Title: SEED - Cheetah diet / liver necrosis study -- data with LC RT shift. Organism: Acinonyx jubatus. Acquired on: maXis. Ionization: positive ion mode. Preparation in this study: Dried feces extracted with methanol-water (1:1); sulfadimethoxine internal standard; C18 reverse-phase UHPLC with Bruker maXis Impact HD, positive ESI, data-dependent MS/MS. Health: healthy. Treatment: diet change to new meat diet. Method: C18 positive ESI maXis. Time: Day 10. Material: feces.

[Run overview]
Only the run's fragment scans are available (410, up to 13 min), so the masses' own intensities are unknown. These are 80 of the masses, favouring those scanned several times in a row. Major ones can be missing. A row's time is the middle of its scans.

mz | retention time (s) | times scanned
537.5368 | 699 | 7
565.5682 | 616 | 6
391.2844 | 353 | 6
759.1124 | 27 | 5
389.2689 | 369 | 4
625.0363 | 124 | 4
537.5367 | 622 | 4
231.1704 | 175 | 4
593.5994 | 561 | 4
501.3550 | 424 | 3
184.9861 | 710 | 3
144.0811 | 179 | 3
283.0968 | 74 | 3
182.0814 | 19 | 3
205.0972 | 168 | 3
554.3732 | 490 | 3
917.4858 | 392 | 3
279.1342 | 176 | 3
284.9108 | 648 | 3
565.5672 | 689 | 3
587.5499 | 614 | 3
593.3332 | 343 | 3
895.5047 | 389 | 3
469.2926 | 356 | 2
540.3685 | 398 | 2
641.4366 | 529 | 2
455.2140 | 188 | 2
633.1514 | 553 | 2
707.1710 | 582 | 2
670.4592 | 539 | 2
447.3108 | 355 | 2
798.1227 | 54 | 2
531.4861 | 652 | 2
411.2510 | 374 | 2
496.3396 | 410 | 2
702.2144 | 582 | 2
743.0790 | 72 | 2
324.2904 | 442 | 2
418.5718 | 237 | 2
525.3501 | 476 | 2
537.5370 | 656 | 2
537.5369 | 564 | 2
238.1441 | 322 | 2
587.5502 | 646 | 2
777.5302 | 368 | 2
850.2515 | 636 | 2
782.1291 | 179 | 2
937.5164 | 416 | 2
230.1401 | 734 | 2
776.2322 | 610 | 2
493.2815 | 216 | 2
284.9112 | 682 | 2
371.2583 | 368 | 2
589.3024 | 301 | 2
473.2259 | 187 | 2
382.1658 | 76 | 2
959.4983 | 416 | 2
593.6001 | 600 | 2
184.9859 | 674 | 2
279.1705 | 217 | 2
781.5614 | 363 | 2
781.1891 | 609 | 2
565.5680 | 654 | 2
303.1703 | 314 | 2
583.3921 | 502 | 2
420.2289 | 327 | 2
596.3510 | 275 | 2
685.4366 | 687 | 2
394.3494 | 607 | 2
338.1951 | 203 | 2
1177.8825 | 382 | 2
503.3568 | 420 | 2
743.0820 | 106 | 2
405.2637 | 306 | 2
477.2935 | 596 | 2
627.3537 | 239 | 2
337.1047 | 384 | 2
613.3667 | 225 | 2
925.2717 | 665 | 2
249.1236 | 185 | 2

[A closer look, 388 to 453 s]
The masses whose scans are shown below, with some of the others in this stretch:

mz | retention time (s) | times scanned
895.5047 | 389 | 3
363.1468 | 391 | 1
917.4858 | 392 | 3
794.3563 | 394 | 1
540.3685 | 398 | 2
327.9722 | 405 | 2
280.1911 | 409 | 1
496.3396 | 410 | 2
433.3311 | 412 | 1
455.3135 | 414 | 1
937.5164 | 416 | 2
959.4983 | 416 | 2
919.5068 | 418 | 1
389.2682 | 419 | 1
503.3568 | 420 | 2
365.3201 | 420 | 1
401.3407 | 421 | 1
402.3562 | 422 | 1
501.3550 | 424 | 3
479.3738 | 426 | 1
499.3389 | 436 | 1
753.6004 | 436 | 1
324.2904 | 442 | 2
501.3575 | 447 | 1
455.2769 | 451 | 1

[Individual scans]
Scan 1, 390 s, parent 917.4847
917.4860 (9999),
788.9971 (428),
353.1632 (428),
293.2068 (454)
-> Ion formula probably C47H74NaO16+. This scan alone may not settle the call.

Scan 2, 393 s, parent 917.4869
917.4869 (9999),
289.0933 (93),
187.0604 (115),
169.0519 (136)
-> Ion formula probably C47H74NaO16+. This scan alone may not settle the call. (p = 0.74).
Peaks: 187.0604 C8H11O5+; 289.0933 C12H17O8+; 917.4869 C47H74NaO16+ (precursor)

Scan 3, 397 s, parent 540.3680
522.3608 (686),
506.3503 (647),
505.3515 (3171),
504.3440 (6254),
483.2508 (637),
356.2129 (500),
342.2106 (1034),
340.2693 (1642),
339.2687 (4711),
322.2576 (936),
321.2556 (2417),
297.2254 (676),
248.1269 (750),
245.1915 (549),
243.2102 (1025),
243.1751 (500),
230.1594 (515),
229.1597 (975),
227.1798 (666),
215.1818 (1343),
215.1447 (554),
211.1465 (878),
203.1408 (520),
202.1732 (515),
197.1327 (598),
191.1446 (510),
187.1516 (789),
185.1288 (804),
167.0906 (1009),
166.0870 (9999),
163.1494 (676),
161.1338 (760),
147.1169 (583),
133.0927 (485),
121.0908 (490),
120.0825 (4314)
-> Composition C33H50NO5+; not identified further. This scan alone may not settle the call.

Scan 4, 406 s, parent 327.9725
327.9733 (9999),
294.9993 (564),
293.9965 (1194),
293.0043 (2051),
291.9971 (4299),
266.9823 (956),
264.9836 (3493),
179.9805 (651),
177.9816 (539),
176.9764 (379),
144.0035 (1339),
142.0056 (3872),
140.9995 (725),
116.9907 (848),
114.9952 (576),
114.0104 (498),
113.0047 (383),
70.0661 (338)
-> C9H6Cl2F6NO+; most likely C9H5Cl2F6NO as [M+H]+. No structure assigned. (p = 0.89).
Candidates for C9H5Cl2F6NO [M+H]+, with the chance of each: 2,5-dichloro-4-(1,1,2,3,3,3-hexafluoropropoxy)aniline, Nc1cc(Cl)c(OC(F)(F)C(F)C(F)(F)F)cc1Cl 0.48; Nc1c(Cl)cc(OC(F)(F)C(F)C(F)(F)F)cc1Cl (in silico) 0.03; something else 0.49
Peaks: 114.0104 C5H5ClN+; 114.9952 C5H4ClO+; 142.0056 C6H5ClNO+; 177.9816 C6H6Cl2NO+; 291.9971 C9H5ClF6NO+ (loss of HCl); 293.0043 C9H6ClF6NO+•; 327.9733 C9H6Cl2F6NO+ (precursor)

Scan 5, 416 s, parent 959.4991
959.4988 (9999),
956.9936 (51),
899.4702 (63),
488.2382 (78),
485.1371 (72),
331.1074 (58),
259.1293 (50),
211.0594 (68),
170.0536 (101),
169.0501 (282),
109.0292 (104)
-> C49H76NaO17+; most likely C49H76O17 as [M+Na]+. No structure assigned. (p = 0.82). Likely class: Prenol lipids. Another ion of the same compound would help confirm this.
Peaks: 109.0292 C6H5O2+; 169.0501 C8H9O4+; 488.2382 C25H37NaO8+•; 959.4988 C49H76NaO17+ (precursor)

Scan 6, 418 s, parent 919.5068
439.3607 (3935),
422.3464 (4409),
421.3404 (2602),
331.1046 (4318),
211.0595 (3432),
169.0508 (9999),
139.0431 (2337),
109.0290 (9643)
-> Ion formula probably C49H75O16+. Another ion of the same compound would help confirm this.

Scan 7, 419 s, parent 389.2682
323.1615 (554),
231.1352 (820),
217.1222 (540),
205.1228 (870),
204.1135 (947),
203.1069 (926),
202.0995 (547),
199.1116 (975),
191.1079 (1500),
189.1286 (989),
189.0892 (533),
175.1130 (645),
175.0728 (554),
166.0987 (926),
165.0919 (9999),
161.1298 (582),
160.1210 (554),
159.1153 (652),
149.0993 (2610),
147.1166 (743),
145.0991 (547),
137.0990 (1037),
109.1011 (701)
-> C24H37O4+; most likely C24H36O4 as [M+H]+. No structure assigned. (p = 0.86).
Candidates for C24H36O4 [M+H]+, with the chance of each: CC(=CCCC(C)CCCC1(C)CCc2c(C)c(O)c(C)c(C)c2O1)C(=O)O (in silico) 0.15; CCCCCCCC=CC1(C)CCc2c(C)c(OCC(=O)O)c(C)c(C)c2O1 0.09; something else 0.76
Peaks: 109.1011 C8H13+; 147.1166 C11H15+; 165.0919 C10H13O2+; 175.1130 C12H15O+; 189.1286 C13H17O+; 191.1079 C12H15O2+; 199.1116 C14H15O+; 203.1069 C13H15O2+; 205.1228 C13H17O2+; 217.1222 C14H17O2+

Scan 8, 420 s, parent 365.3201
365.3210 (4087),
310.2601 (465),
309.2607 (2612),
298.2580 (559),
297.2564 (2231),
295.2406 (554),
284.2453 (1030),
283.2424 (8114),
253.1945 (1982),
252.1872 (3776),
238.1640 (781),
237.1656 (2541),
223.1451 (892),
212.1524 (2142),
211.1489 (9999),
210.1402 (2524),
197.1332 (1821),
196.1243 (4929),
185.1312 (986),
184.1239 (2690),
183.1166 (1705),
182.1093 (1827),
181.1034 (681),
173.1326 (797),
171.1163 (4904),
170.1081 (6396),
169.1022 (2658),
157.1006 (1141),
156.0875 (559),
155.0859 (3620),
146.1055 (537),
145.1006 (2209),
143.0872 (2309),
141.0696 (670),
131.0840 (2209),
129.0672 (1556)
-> Ion formula probably C27H41+. (p = 0.75).
Candidates, with the chance of each: Cc1cc2c(c3c1C(C(C)CCCC(C)C)CC3)CCC1CC(O)CCC21C as [M+H-H2O]+ 0.09; Cc1c2c(cc3c1CCC1(C)C3CCC1C(C)CCCC(C)C)C=CCC2 as [M+H]+ 0.05; something else 0.86
Peaks: 141.0696 C11H9+; 145.1006 C11H13+; 155.0859 C12H11+; 157.1006 C12H13+; 169.1022 C13H13+; 171.1163 C13H15+; 173.1326 C13H17+; 182.1093 C14H14+•; 183.1166 C14H15+; 196.1243 C15H16+•; 197.1332 C15H17+; 210.1402 C16H18+•; 211.1489 C16H19+; 252.1872 C19H24+•; 253.1945 C19H25+; 283.2424 C21H31+ (loss of C6H10); 365.3210 C27H41+ (precursor)

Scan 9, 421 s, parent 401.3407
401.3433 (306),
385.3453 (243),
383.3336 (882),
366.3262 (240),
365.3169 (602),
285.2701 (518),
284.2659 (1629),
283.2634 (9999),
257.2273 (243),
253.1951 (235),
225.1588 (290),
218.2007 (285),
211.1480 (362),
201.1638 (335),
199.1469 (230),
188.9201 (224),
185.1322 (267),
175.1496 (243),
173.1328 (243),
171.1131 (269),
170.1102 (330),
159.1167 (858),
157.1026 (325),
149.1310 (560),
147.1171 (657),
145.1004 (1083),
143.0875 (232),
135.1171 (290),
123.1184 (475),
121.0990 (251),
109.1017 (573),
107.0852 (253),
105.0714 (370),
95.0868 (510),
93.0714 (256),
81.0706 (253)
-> Ion formula probably C27H45O2+. This scan alone may not settle the call. (p = 0.80).
Candidates for C27H44O2 [M+H]+, with the chance of each: alfacalcidol, C=C1C(=CC=C2CCCC3(C)C2CCC3C(C)CCCC(C)C)CC(O)CC1O 0.08; CC(=O)OC1CCC2(C)C(=CCC3C2CCC2(C)C(C(C)CC(C)C)CCC32)C1 0.03; something else 0.89
Peaks: 109.1017 C8H13+; 147.1171 C11H15+; 159.1167 C12H15+; 283.2634 C18H35O2+; 401.3433 C27H45O2+ (precursor)

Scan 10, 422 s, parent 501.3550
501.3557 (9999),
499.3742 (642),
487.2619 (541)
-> Ion formula probably C29H50NaO5+. This scan alone may not settle the call.

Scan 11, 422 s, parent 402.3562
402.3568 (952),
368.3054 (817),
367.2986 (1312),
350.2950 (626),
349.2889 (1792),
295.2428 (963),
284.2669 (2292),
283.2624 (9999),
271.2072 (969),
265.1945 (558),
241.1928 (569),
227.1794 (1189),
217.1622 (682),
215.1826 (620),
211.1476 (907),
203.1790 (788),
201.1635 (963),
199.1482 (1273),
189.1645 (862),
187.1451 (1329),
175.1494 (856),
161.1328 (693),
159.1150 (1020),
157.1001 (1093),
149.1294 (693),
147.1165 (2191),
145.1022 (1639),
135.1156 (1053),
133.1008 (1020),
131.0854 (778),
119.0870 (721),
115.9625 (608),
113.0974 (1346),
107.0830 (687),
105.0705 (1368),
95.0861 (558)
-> Composition C23H48NO4+; not identified further. This scan alone may not settle the call.

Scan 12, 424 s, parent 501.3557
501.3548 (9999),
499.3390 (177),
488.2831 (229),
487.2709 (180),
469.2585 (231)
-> Ion formula probably C29H50NaO5+. This scan alone may not settle the call.

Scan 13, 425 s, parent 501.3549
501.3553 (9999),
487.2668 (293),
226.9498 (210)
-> Ion formula probably C29H50NaO5+. This scan alone may not settle the call.

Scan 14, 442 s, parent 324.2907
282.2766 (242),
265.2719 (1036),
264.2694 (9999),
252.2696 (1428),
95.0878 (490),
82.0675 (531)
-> Likely the lipid Cer 20:1;O2 (C20H39NO3, [M+H-H2O]+). (p = 0.74).
Peaks: 252.2696 C17H34N+ (loss of C3H4O2); 264.2694 C18H34N+ (loss of C2H4O2)

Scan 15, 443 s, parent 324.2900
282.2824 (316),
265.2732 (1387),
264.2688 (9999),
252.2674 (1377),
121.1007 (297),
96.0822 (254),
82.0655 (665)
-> Likely the lipid Cer 20:1;O2 (C20H39NO3, [M+H-H2O]+). (p = 0.74).
Peaks: 82.0655 C5H8N+; 264.2688 C18H34N+ (loss of C2H4O2)

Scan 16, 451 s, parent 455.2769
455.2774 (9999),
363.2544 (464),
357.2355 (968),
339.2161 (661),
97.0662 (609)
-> Ion formula probably C26H40NaO5+.

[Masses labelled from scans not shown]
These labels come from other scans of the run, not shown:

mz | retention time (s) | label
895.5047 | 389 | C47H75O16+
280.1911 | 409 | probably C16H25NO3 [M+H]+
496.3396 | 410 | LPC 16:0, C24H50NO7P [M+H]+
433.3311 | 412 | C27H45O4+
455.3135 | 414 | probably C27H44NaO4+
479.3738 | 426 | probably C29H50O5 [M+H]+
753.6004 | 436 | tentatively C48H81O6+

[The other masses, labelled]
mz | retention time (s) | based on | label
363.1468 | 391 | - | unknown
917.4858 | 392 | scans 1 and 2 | tentatively C47H74NaO16+
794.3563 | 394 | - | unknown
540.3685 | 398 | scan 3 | probably C33H50NO5+
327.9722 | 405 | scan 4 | probably C9H5Cl2F6NO [M+H]+
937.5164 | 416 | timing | probably [M+H]+ of the molecule that gives 959.4983 (C49H76O17)
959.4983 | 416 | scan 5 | probably C49H76O17 [M+Na]+
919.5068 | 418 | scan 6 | tentatively C49H75O16+
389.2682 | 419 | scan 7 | probably C24H36O4 [M+H]+
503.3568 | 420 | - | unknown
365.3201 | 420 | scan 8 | tentatively C27H41+
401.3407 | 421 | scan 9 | tentatively C27H45O2+
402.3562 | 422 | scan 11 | probably C23H48NO4+
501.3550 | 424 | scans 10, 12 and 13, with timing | probably [M+Na]+ of the molecule that gives 479.3738 (C29H50O5)
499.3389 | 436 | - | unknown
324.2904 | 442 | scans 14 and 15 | likely Cer 20:1;O2, C20H39NO3 [M+H-H2O]+
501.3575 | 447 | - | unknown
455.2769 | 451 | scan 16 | tentatively C26H40NaO5+

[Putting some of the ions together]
- At 416 s, 2 masses probably come from one molecule, C49H76O17: 959.4983 [M+Na]+ and 937.5164 [M+H]+.
- At 426 s, 2 masses probably come from one molecule, C29H50O5: 479.3738 [M+H]+ and 501.3550 [M+Na]+.